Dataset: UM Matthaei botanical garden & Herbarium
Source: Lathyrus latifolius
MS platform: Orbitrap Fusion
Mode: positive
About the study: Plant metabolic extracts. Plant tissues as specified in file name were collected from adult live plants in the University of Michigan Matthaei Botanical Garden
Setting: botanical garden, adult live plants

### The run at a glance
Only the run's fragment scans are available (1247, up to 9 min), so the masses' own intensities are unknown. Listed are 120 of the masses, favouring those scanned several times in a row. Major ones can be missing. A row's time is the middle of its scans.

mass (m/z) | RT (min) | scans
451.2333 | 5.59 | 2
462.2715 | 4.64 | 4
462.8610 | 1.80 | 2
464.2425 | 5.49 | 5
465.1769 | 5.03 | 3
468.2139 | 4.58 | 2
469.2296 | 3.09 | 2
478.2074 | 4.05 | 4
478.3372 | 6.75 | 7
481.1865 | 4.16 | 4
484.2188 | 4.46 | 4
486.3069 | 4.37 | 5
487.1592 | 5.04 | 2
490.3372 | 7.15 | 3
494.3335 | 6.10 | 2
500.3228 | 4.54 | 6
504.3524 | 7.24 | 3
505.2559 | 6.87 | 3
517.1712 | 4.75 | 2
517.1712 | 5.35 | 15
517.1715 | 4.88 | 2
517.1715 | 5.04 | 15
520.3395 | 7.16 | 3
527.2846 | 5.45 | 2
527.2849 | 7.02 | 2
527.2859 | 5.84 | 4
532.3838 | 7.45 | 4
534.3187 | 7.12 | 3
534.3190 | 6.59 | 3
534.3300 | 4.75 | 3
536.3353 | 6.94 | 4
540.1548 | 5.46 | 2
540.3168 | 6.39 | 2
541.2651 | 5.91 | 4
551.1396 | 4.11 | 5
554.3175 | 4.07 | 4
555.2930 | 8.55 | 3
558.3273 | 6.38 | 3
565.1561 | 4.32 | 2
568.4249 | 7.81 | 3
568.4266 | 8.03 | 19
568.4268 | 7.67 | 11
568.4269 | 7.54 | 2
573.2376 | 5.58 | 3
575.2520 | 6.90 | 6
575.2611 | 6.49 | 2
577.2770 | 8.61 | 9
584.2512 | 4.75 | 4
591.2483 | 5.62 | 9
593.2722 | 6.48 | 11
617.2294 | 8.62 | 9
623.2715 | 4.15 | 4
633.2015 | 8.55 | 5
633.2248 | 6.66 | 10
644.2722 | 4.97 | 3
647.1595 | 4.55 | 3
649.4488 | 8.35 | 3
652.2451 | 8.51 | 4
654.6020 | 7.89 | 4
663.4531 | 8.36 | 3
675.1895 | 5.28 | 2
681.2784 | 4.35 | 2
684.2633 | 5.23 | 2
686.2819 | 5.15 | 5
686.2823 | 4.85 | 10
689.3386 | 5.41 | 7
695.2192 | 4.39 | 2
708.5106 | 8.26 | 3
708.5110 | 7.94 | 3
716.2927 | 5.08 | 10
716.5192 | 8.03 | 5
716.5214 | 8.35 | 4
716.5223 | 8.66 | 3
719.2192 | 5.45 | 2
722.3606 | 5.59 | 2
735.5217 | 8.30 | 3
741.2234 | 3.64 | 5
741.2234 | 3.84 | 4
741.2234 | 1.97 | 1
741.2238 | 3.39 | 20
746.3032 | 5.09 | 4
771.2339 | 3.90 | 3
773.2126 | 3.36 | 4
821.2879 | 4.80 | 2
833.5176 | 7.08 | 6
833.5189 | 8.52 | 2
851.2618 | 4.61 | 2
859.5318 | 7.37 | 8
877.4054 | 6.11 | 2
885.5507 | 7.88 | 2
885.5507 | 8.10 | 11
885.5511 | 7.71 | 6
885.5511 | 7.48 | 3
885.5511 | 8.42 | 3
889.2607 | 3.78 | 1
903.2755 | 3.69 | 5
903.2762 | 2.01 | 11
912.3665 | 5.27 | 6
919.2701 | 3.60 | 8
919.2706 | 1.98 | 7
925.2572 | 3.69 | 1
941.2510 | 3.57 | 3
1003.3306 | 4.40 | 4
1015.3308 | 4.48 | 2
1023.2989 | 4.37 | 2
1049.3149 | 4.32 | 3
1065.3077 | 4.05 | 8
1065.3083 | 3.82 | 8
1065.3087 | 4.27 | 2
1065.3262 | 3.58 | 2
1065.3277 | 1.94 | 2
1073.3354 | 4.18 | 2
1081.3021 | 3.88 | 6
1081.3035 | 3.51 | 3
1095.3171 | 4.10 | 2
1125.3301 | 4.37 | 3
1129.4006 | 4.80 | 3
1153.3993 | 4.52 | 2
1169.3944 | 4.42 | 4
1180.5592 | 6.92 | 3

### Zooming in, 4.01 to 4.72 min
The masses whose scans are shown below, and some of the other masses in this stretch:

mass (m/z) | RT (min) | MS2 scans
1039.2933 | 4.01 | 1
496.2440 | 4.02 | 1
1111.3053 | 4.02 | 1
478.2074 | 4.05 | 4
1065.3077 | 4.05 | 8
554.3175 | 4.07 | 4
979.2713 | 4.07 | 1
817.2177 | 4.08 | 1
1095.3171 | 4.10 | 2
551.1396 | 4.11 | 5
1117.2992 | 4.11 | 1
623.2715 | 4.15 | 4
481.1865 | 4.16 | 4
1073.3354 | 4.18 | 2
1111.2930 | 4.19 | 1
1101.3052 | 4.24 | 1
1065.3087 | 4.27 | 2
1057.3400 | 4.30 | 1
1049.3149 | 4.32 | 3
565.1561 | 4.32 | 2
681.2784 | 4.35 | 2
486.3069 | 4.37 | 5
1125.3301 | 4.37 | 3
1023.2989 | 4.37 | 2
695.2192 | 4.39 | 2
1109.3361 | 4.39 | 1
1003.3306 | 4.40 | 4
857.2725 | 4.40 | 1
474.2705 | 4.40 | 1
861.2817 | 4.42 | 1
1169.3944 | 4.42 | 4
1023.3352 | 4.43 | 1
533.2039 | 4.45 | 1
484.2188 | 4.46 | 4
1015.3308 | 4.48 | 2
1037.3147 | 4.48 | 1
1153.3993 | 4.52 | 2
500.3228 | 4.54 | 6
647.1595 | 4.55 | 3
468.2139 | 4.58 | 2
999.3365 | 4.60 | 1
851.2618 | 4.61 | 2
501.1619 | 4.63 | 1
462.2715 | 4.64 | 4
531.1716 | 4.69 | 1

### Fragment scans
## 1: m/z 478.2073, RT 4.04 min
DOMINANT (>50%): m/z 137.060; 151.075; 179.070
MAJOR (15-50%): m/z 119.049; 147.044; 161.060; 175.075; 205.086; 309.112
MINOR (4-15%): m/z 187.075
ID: Tentative composition C24H32NO9+. (p = 0.78).
Peaks:
- m/z 119.049 C8H7O+
- m/z 137.060 C8H9O2+
- m/z 147.044 C9H7O2+
- m/z 151.075 C9H11O2+
- m/z 161.060 C10H9O2+
- m/z 175.075 C11H11O2+
- m/z 179.070 C10H11O3+
- m/z 187.075 C12H11O2+
- m/z 205.086 C12H13O3+

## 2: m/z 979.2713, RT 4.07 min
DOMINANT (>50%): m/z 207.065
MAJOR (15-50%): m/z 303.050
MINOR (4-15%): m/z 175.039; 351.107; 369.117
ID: [M+H]+ of C44H50O25; a weak lead is COc1cc(C=CC(=O)OCC2OC(OC3C(Oc4c(-c5ccc(O)c(O)c5)oc5cc(OC6OC(C)C(O)C(O)C6O)cc(O)c5c4=O)OC(CO)C(O)C3O)C(O)C(O)C2O)cc(OC)c1O or something close to it. (p = 0.52). Likely class: Flavonoids.
Peaks:
- m/z 175.039 C10H7O3+
- m/z 207.065 C11H11O4+
- m/z 303.050 C15H11O7+
- m/z 351.107 C17H19O8+
- m/z 369.117 C17H21O9+

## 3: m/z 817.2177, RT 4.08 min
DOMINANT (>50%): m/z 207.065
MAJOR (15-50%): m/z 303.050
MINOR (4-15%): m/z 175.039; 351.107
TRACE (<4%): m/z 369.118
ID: Ion formula C38H41O20+; adduct and structure open. (p = 1.00). Likely class: Flavonoids.
Peaks:
- m/z 175.039 C10H7O3+
- m/z 207.065 C11H11O4+
- m/z 303.050 C15H11O7+
- m/z 351.107 C17H19O8+

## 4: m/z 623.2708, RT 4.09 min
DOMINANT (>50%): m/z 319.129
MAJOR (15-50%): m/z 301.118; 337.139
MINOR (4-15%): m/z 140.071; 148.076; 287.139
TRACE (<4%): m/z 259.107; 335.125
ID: Level 4: C35H37F3N2O5 | [M+H]+.
Peaks:
- m/z 140.071 C7H10NO2+
- m/z 148.076 C9H10NO+

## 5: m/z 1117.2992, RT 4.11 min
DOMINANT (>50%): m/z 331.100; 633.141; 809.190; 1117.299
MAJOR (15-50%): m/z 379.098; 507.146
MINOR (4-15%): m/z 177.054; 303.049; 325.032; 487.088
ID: [M+Na]+ of C49H58O28; a weak lead is COc1cc(C=CC(=O)OC2C(OC3C(Oc4cc(O)c5c(=O)c(OC6OC(COC7OC(C)C(O)C(O)C7O)C(O)C(O)C6O)c(-c6ccc(O)cc6)oc5c4)OC(CO)C(O)C3O)OC(CO)C(O)C2O)ccc1O or something close to it. (p = 0.50).
Peaks:
- m/z 177.054 C10H9O3+
- m/z 325.032 C15H10NaO7+
- m/z 331.100 C12H20NaO9+
- m/z 379.098 C25H15O4+
- m/z 1117.299 precursor
Ranked candidates for C49H58O28 [M+Na]+:
- COc1cc(C=CC(=O)OC2C(OC3C(Oc4cc(O)c5c(=O)c(OC6OC(COC7OC(C)C(O)C(O)C7O)C(O)C(O)C6O)c(-c6ccc(O)cc6)oc5c4)OC(CO)C(O)C3O)OC(CO)C(O)C2O)ccc1O: 13%
- COc1cc(C=CC(=O)OCC2OC(Oc3cc(O)c4c(=O)c(OC5OC(COC6OC(C)C(O)C(O)C6O)C(OC6OC(CO)C(O)C(O)C6O)C(O)C5O)c(-c5ccc(O)cc5)oc4c3)C(O)C(O)C2O)ccc1O: 11%
- COc1cc(C=CC(=O)OC2C(O)C(CO)OC(Oc3cc(O)c4c(=O)c(OC5OC(COC6OC(C)C(O)C(O)C6O)C(OC6OC(CO)C(O)C(O)C6O)C(O)C5O)c(-c5ccc(O)cc5)oc4c3)C2O)ccc1O: 7%
- COc1cc(C=CC(=O)OC2C(Oc3cc(O)c4c(=O)c(OC5OC(COC6OC(C)C(O)C(O)C6O)C(OC6OC(CO)C(O)C(O)C6O)C(O)C5O)c(-c5ccc(O)cc5)oc4c3)OC(CO)C(O)C2O)ccc1O: 4%
- other: 65%

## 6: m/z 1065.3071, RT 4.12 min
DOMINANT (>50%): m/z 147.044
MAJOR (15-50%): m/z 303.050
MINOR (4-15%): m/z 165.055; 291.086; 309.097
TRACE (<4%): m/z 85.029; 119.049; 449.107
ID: Ion formula C48H57O27+; adduct and structure open. (p = 0.99). Likely class: Flavonoids.
Peaks:
- m/z 147.044 C9H7O2+
- m/z 165.055 C9H9O3+
- m/z 291.086 C15H15O6+
- m/z 303.050 C15H11O7+
- m/z 309.097 C15H17O7+

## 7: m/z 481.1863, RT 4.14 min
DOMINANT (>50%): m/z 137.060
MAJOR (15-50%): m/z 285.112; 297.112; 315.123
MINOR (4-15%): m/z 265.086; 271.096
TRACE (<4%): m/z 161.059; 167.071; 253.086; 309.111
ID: Tentative composition C27H29O8+. (p = 0.86).
Peaks:
- m/z 137.060 C8H9O2+
- m/z 265.086 C17H13O3+
- m/z 271.096 C16H15O4+
- m/z 285.112 C17H17O4+ (loss of C10H12O4)
- m/z 297.112 C18H17O4+ (loss of C9H12O4)
- m/z 315.123 C18H19O5+ (loss of C9H10O3)

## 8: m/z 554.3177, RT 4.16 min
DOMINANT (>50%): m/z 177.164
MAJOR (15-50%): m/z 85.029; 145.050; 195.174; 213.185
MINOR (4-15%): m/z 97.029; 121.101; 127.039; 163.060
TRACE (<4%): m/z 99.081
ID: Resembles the [M+NH4]+ spectrum of a known compound (CC(O)C=CC1C(C)CC(OC2OC(COC3OCC(O)(CO)C3O)C(O)C(O)C2O)CC1(C)C, m/z 524.3065); the precursor differs by +CH2O. That gives C25H44O12 ([M+NH4]+). The formula is firmer than the structure.
Peaks:
- m/z 85.029 C4H5O2+
- m/z 97.029 C5H5O2+
- m/z 99.081 C6H11O+
- m/z 121.101 C9H13+
- m/z 127.039 C6H7O3+
- m/z 145.050 C6H9O4+
- m/z 163.060 C6H11O5+
- m/z 177.164 C13H21+
- m/z 195.174 C13H23O+
- m/z 213.185 C13H25O2+

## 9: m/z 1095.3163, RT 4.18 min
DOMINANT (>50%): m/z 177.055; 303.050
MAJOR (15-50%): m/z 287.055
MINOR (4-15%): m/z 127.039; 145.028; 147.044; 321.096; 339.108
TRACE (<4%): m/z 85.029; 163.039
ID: Elutes with scan 5, and together they fit one molecule, C49H58O28, as [M+Na]+ there and [M+H]+ here. So this ion is probably C49H59O28+.
Peaks:
- m/z 127.039 C6H7O3+
- m/z 145.028 C9H5O2+
- m/z 147.044 C9H7O2+
- m/z 177.055 C10H9O3+
- m/z 287.055 C15H11O6+
- m/z 303.050 C15H11O7+
- m/z 321.096 C16H17O7+
- m/z 339.108 C16H19O8+

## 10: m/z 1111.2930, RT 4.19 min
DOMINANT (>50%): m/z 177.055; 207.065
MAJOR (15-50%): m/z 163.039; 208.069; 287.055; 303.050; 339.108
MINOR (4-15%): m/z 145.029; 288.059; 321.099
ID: Likely formula C52H54O27 ([M+H]+, ion C52H55O27+). (p = 0.84). Likely class: Flavonoids.
Peaks:
- m/z 145.029 C9H5O2+
- m/z 163.039 C9H7O3+
- m/z 177.055 C10H9O3+
- m/z 207.065 C11H11O4+
- m/z 287.055 C15H11O6+
- m/z 303.050 C15H11O7+
- m/z 321.099 C16H17O7+
- m/z 339.108 C16H19O8+

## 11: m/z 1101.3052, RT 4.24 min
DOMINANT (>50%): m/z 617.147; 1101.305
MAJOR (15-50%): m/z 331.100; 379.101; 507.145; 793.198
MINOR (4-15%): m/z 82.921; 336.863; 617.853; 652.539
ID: Likely formula C49H58O27 ([M+Na]+, ion C49H58NaO27+). (p = 0.73). Likely class: Flavonoids. This ion alone may not settle the call.
Peaks:
- m/z 331.100 C12H20NaO9+
- m/z 379.101 C16H20NaO9+
- m/z 507.145 C31H23O7+
- m/z 617.147 C27H30NaO15+
- m/z 1101.305 precursor

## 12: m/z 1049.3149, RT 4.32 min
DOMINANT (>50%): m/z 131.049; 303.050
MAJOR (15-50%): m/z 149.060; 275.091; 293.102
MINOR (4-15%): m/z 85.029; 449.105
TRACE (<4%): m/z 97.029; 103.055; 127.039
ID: Ion formula C48H57O26+; adduct and structure open. (p = 0.99). Likely class: Flavonoids.
Peaks:
- m/z 85.029 C4H5O2+
- m/z 131.049 C9H7O+
- m/z 149.060 C9H9O2+
- m/z 275.091 C15H15O5+
- m/z 293.102 C15H17O6+
- m/z 303.050 C15H11O7+

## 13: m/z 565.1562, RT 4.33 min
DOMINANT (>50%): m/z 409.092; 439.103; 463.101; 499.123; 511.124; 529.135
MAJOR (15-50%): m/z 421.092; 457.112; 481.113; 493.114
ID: [M+H]+ of C26H28O14: Schaftoside, O=c1cc(-c2ccc(O)cc2)oc2c(C3OCC(O)C(O)C3O)c(O)c(C3OC(CO)C(O)C(O)C3O)c(O)c12, or an isomer much like it. (p = 0.94).
Peaks:
- m/z 421.092 C23H17O8+
- m/z 439.103 C23H19O9+
- m/z 457.112 C23H21O10+ (loss of C3H8O4)
- m/z 463.101 C25H19O9+
- m/z 481.113 C25H21O10+
- m/z 493.114 C26H21O10+
- m/z 499.123 C25H23O11+
- m/z 511.124 C26H23O11+ (loss of 3 H2O)
- m/z 529.135 C26H25O12+ (loss of 2 H2O)
Ranked candidates for C26H28O14 [M+H]+:
- Schaftoside, O=c1cc(-c2ccc(O)cc2)oc2c(C3OCC(O)C(O)C3O)c(O)c(C3OC(CO)C(O)C(O)C3O)c(O)c12: 12%
- Isoschaftoside, O=c1cc(-c2ccc(O)cc2)oc2c(C3OC(CO)C(O)C(O)C3O)c(O)c(C3OCC(O)C(O)C3O)c(O)c12: 9%
- other: 79%

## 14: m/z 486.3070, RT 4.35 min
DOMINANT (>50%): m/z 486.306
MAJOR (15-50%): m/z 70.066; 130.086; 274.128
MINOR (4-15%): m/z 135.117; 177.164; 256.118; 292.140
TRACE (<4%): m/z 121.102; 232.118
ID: Tentative composition C25H44NO8+. (p = 0.81).
Peaks:
- m/z 70.066 C4H8N+
- m/z 121.102 C9H13+
- m/z 130.086 C6H12NO2+
- m/z 135.117 C10H15+
- m/z 177.164 C13H21+
- m/z 232.118 C10H18NO5+
- m/z 256.118 C12H18NO5+
- m/z 274.128 C12H20NO6+
- m/z 292.140 C12H22NO7+ (loss of C13H22O)
- m/z 486.306 precursor

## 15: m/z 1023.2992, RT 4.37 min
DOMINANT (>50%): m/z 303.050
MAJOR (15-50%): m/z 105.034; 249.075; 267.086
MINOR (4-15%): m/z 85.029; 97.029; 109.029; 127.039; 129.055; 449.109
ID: Ion formula C46H55O26+; adduct and structure open. (p = 0.99). Likely class: Flavonoids.
Peaks:
- m/z 85.029 C4H5O2+
- m/z 97.029 C5H5O2+
- m/z 105.034 C7H5O+
- m/z 109.029 C6H5O2+
- m/z 127.039 C6H7O3+
- m/z 129.055 C6H9O3+
- m/z 249.075 C13H13O5+
- m/z 267.086 C13H15O6+
- m/z 303.050 C15H11O7+
- m/z 449.109 C21H21O11+

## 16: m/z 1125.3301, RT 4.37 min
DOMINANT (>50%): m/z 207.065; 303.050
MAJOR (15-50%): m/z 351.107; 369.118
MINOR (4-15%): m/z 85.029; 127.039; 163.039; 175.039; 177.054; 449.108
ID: Ion formula C50H61O29+; adduct and structure open. (p = 0.97). Likely class: Flavonoids.
Peaks:
- m/z 85.029 C4H5O2+
- m/z 127.039 C6H7O3+
- m/z 163.039 C9H7O3+
- m/z 175.039 C10H7O3+
- m/z 177.054 C10H9O3+
- m/z 207.065 C11H11O4+
- m/z 303.050 C15H11O7+
- m/z 351.107 C17H19O8+
- m/z 369.118 C17H21O9+
- m/z 449.108 C21H21O11+

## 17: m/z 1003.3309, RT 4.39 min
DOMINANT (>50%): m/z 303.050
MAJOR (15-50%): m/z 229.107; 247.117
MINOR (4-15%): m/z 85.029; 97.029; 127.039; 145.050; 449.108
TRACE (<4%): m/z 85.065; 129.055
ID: Low-mass fragments fit 97.029 C5H5O2+, 85.029 C4H5O2+. No formula scored well. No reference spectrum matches.

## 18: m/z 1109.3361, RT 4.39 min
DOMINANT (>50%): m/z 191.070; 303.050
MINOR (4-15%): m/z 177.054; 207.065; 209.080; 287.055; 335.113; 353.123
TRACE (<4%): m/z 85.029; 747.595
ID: Tentative composition C50H61O28+. (p = 0.79).
Peaks:
- m/z 177.054 C10H9O3+
- m/z 191.070 C11H11O3+
- m/z 207.065 C11H11O4+
- m/z 209.080 C11H13O4+
- m/z 287.055 C15H11O6+
- m/z 303.050 C15H11O7+
- m/z 335.113 C17H19O7+
- m/z 353.123 C17H21O8+

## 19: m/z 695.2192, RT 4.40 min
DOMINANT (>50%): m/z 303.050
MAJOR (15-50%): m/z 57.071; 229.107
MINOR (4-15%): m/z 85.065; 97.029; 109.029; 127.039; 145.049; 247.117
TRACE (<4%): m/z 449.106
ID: [M+H]+ of C32H38O17; a weak lead is CCC(C)C(=O)OC1C(O)C(C)OC(Oc2cc(O)c3c(=O)c(OC4OC(CO)C(O)C(O)C4O)c(-c4ccc(O)c(O)c4)oc3c2)C1O or something close to it. (p = 0.50). Likely class: Flavonoids.
Peaks:
- m/z 57.071 C4H9+
- m/z 85.065 C5H9O+
- m/z 97.029 C5H5O2+
- m/z 109.029 C6H5O2+
- m/z 127.039 C6H7O3+
- m/z 145.049 C6H9O4+
- m/z 229.107 C11H17O5+
- m/z 247.117 C11H19O6+
- m/z 303.050 C15H11O7+

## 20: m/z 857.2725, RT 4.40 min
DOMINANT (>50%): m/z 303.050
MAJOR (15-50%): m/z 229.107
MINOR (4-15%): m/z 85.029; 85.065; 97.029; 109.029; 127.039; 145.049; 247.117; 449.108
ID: [M+H]+ of C38H48O22; a weak lead is CCC(C)C(=O)OC1C(Oc2cc(O)c3c(=O)c(OC4OC(CO)C(O)C(O)C4O)c(-c4ccc(O)c(O)c4)oc3c2)OC(C)C(O)C1OC1OC(CO)C(O)C(O)C1O or something close to it. (p = 0.51). Likely class: Flavonoids.
Peaks:
- m/z 85.029 C4H5O2+
- m/z 85.065 C5H9O+
- m/z 97.029 C5H5O2+
- m/z 109.029 C6H5O2+
- m/z 127.039 C6H7O3+
- m/z 145.049 C6H9O4+
- m/z 229.107 C11H17O5+
- m/z 303.050 C15H11O7+
- m/z 449.108 C21H21O11+

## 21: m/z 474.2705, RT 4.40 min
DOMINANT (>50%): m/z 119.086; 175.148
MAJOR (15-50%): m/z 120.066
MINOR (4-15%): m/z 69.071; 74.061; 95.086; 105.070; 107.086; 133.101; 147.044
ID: Tentative composition C23H40NO9+. (p = 0.59).
Peaks:
- m/z 69.071 C5H9+
- m/z 95.086 C7H11+
- m/z 105.070 C8H9+
- m/z 107.086 C8H11+
- m/z 119.086 C9H11+
- m/z 133.101 C10H13+
- m/z 147.044 C9H7O2+
- m/z 175.148 C13H19+

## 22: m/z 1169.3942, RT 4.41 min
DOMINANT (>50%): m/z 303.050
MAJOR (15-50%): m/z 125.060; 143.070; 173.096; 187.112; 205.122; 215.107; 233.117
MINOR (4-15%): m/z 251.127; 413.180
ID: No formula scored well. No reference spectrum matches.

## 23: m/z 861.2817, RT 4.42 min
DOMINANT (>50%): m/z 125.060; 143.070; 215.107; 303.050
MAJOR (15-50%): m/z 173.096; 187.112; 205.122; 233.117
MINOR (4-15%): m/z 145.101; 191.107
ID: Low-mass fragments fit 145.101 C11H13+. No formula scored well. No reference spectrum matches.

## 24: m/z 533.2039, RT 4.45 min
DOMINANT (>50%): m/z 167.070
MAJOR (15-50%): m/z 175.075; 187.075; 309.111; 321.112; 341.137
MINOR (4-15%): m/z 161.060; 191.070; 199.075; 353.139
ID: [M+H-H2O]+ of C27H34O12; a weak lead is COc1cc(C2Oc3c(OC)cc(C=CCO)cc3C2COC2OC(CO)C(O)C(O)C2O)cc(OC)c1O or something close to it. (p = 0.51). Likely class: 2-arylbenzofuran flavonoids.
Peaks:
- m/z 161.060 C10H9O2+
- m/z 167.070 C9H11O3+
- m/z 175.075 C11H11O2+
- m/z 187.075 C12H11O2+
- m/z 191.070 C11H11O3+
- m/z 199.075 C13H11O2+
- m/z 321.112 C20H17O4+
- m/z 353.139 C21H21O5+ (loss of C6H12O6)

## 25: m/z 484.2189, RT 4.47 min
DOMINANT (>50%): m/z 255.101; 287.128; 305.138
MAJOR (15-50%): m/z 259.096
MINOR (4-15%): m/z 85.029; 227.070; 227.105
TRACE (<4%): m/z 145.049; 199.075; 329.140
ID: Tentative composition C23H34NO10+. A better scan would help confirm this. (p = 0.85).
Peaks:
- m/z 85.029 C4H5O2+
- m/z 227.070 C14H11O3+
- m/z 255.101 C16H15O3+
- m/z 259.096 C15H15O4+
- m/z 287.128 C17H19O4+ (loss of C6H15NO6)
- m/z 305.138 C17H21O5+ (loss of C6H13NO5)

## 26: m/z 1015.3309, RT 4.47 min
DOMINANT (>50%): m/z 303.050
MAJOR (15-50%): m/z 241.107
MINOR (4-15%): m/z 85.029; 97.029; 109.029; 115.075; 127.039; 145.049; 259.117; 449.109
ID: Low-mass fragments fit 97.029 C5H5O2+, 85.029 C4H5O2+. No formula scored well. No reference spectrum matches.

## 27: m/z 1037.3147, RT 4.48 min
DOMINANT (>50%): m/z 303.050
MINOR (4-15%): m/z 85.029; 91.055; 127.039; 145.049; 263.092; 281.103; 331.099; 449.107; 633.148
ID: Tentative composition C45H58NaO26+. This ion alone may not settle the call. (p = 0.59).
Peaks:
- m/z 85.029 C4H5O2+
- m/z 91.055 C7H7+
- m/z 127.039 C6H7O3+
- m/z 145.049 C6H9O4+
- m/z 263.092 C14H15O5+
- m/z 281.103 C14H17O6+
- m/z 331.099 C12H20NaO9+

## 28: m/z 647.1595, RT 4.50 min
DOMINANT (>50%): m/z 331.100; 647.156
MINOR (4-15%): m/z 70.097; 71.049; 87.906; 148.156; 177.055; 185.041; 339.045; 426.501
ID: Likely isorhamnetin-3-O-rutinoside, COc1cc(-c2oc3cc(O)cc(O)c3c(=O)c2OC2OC(COC3OC(C)C(O)C(O)C3O)C(O)C(O)C2O)ccc1O or a close isomer (C28H32O16, [M+Na]+). (p = 0.84). Likely class: Flavonoids.
Peaks:
- m/z 71.049 C4H7O+
- m/z 177.055 C10H9O3+
- m/z 331.100 C12H20NaO9+
- m/z 647.156 precursor

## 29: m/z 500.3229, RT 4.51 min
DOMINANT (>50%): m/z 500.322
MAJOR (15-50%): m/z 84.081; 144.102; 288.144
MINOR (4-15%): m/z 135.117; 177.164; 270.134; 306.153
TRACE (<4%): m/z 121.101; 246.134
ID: Ranked ion formulas (unconfirmed): C26H46NO8+, score 0.88. Top candidate: [M+H]+ of C26H45NO8. Under C26H46NO8+: fragment formulas: 288.144 C13H22NO6+, 270.134 C13H20NO5+, 246.134 C11H20NO5+, 177.164 C13H21+, 144.102 C7H14NO2+, 135.117 C10H15+, 121.101 C9H13+, 84.081 C5H10N+. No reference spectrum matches.

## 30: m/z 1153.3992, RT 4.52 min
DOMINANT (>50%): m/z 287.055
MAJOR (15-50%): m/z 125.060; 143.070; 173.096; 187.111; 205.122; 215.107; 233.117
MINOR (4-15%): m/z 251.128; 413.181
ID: No formula scored well. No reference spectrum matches.

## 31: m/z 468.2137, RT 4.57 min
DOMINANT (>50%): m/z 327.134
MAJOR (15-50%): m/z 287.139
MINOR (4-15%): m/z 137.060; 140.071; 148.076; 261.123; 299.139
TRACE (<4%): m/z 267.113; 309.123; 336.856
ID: Ranked ion formulas (unconfirmed): C25H30N3O6+, score 0.29. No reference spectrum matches.

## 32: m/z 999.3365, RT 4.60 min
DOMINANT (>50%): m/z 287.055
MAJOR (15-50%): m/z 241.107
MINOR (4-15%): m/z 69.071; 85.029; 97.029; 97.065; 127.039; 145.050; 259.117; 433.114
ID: Low-mass fragments fit 85.029 C4H5O2+, 69.071 C5H9+. No formula scored well. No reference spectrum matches.

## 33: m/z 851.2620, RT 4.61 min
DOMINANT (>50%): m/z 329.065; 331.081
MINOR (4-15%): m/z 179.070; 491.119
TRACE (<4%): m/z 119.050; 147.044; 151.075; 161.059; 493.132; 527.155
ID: Likely formula C39H46O21 ([M+H]+, ion C39H47O21+). (p = 0.91). Likely class: Flavonoids.
Peaks:
- m/z 179.070 C10H11O3+
- m/z 329.065 C17H13O7+
- m/z 331.081 C17H15O7+
- m/z 491.119 C23H23O12+

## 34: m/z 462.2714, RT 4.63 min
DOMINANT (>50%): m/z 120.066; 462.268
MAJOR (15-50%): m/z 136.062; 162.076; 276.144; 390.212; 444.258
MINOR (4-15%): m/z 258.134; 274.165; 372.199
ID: Ranked ion formulas (unconfirmed): C22H40NO9+, score 0.73. Top candidate: [M+H]+ of C22H39NO9. Under C22H40NO9+: assigned ions: 444.258 C22H38NO8+, 390.212 C18H32NO8+, 276.144 C12H22NO6+, 274.165 C13H24NO5+, 258.134 C12H20NO5+, 162.076 C6H12NO4+, 136.062 C4H10NO4+, 120.066 C4H10NO3+. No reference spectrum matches.

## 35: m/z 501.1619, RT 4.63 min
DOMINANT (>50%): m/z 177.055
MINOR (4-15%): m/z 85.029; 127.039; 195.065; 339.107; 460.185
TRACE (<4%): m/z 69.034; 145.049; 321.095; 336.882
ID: Likely formula C22H30O14 ([M+H-H2O]+, ion C22H29O13+). (p = 0.84). Likely class: Cinnamic acids and derivatives.
Peaks:
- m/z 85.029 C4H5O2+
- m/z 127.039 C6H7O3+
- m/z 177.055 C10H9O3+
- m/z 195.065 C10H11O4+
- m/z 339.107 C16H19O8+ (loss of C6H10O5)
Ranked candidates for C22H30O14 [M+H-H2O]+:
- Sibiricose A5, COc1cc(C=CC(=O)OC2C(O)C(CO)OC2(CO)OC2OC(CO)C(O)C(O)C2O)ccc1O: 8%
- Arillatose B, COc1cc(C=CC(=O)OCC2OC(OC3(CO)OC(CO)C(O)C3O)C(O)C(O)C2O)ccc1O: 6%
- other: 86%

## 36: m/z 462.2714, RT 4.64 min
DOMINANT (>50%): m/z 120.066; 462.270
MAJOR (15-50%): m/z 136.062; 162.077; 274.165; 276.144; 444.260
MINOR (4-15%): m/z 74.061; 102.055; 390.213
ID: Low-mass fragments fit 120.066 C4H10NO3+, 102.055 C4H8NO2+, 74.061 C3H8NO+. No formula scored well. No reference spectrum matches.

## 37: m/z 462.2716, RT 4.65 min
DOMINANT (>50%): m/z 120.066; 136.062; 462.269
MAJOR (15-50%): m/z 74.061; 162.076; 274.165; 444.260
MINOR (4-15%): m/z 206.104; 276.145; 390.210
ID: Ranked ion formulas (unconfirmed): C22H40NO9+, score 0.66. Top candidate: [M+H]+ of C22H39NO9. Under C22H40NO9+: peaks explained: 444.260 C22H38NO8+, 276.145 C12H22NO6+, 274.165 C13H24NO5+, 206.104 C8H16NO5+, 162.076 C6H12NO4+, 136.062 C4H10NO4+, 120.066 C4H10NO3+, 74.061 C3H8NO+. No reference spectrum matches.

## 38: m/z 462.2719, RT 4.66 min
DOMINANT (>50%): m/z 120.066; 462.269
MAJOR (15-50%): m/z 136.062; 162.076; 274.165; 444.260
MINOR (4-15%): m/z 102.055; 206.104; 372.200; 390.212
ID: Ranked ion formulas (unconfirmed): C22H40NO9+, score 0.62. Top candidate: [M+H]+ of C22H39NO9. Under C22H40NO9+: peaks explained: 444.260 C22H38NO8+, 390.212 C18H32NO8+, 274.165 C13H24NO5+, 206.104 C8H16NO5+, 162.076 C6H12NO4+, 136.062 C4H10NO4+, 120.066 C4H10NO3+, 102.055 C4H8NO2+. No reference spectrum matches.

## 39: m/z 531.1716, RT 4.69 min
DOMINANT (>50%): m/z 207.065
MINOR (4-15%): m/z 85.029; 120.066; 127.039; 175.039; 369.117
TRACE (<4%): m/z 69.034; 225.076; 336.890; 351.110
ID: Ion formula C23H31O14+; adduct and structure open. (p = 1.00). Likely class: Cinnamic acids and derivatives.
Peaks:
- m/z 85.029 C4H5O2+
- m/z 127.039 C6H7O3+
- m/z 175.039 C10H7O3+
- m/z 207.065 C11H11O4+
- m/z 369.117 C17H21O9+ (loss of C6H10O5)

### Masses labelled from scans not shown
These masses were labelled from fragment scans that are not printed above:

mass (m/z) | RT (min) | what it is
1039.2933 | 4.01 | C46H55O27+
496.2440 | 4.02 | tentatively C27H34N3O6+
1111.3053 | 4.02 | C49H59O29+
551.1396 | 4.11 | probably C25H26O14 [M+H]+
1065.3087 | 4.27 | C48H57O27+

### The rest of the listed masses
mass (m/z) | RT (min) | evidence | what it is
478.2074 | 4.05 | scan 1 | tentatively C24H32NO9+
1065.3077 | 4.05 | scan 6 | C48H57O27+
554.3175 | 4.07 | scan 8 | probably C25H44O12 [M+NH4]+
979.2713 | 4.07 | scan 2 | tentatively COc1cc(C=CC(=O)OCC2OC(OC3C(Oc4c(-c5ccc(O)c(O)c5)oc5cc(OC6OC(C)C(O)C(O)C6O)cc(O)c5c4=O)OC(CO)C(O)C3O)C(O)C(O)C2O)cc(OC)c1O or an isomer, C44H50O25 [M+H]+
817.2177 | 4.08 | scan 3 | C38H41O20+
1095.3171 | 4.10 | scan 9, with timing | probably [M+H]+ of the molecule that gives 1117.2992 (C49H58O28)
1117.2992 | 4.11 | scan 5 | tentatively COc1cc(C=CC(=O)OC2C(OC3C(Oc4cc(O)c5c(=O)c(OC6OC(COC7OC(C)C(O)C(O)C7O)C(O)C(O)C6O)c(-c6ccc(O)cc6)oc5c4)OC(CO)C(O)C3O)OC(CO)C(O)C2O)ccc1O or an isomer, C49H58O28 [M+Na]+
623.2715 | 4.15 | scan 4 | probably C35H37F3N2O5 [M+H]+
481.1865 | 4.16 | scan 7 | tentatively C27H29O8+
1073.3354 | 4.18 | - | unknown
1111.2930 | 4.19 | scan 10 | probably C52H54O27 [M+H]+
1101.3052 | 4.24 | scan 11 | probably C49H58O27 [M+Na]+
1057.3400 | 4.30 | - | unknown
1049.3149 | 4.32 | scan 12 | C48H57O26+
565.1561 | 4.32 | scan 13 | Schaftoside or an isomer, C26H28O14 [M+H]+
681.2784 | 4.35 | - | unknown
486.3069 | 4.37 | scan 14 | tentatively C25H44NO8+
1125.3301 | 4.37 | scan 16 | C50H61O29+
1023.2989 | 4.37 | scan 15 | C46H55O26+
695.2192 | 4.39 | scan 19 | tentatively CCC(C)C(=O)OC1C(O)C(C)OC(Oc2cc(O)c3c(=O)c(OC4OC(CO)C(O)C(O)C4O)c(-c4ccc(O)c(O)c4)oc3c2)C1O or an isomer, C32H38O17 [M+H]+
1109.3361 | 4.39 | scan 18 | tentatively C50H61O28+
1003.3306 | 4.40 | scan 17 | unknown
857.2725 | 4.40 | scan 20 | tentatively CCC(C)C(=O)OC1C(Oc2cc(O)c3c(=O)c(OC4OC(CO)C(O)C(O)C4O)c(-c4ccc(O)c(O)c4)oc3c2)OC(C)C(O)C1OC1OC(CO)C(O)C(O)C1O or an isomer, C38H48O22 [M+H]+
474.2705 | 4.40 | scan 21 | tentatively C23H40NO9+
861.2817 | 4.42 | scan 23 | unknown
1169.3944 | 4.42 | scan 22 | unknown
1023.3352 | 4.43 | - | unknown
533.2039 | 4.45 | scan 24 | tentatively COc1cc(C2Oc3c(OC)cc(C=CCO)cc3C2COC2OC(CO)C(O)C(O)C2O)cc(OC)c1O or an isomer, C27H34O12 [M+H-H2O]+
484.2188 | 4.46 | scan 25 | tentatively C23H34NO10+
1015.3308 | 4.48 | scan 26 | unknown
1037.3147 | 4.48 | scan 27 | tentatively C45H58NaO26+
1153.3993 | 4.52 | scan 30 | unknown
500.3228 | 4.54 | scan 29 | unknown
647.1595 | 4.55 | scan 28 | likely isorhamnetin-3-O-rutinoside or an isomer, C28H32O16 [M+Na]+
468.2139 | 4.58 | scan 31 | unknown
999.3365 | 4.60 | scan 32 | unknown
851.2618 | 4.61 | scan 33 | probably C39H46O21 [M+H]+
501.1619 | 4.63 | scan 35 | probably C22H30O14 [M+H-H2O]+
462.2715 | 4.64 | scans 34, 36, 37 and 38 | unknown
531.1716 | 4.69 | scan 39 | C23H31O14+

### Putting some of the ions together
- At 4.11 min, 2 masses probably come from one molecule, tentatively COc1cc(C=CC(=O)OC2C(OC3C(Oc4cc(O)c5c(=O)c(OC6OC(COC7OC(C)C(O)C(O)C7O)C(O)C(O)C6O)c(-c6ccc(O)cc6)oc5c4)OC(CO)C(O)C3O)OC(CO)C(O)C2O)ccc1O or an isomer (C49H58O28): 1117.2992 [M+Na]+ and 1095.3171 [M+H]+.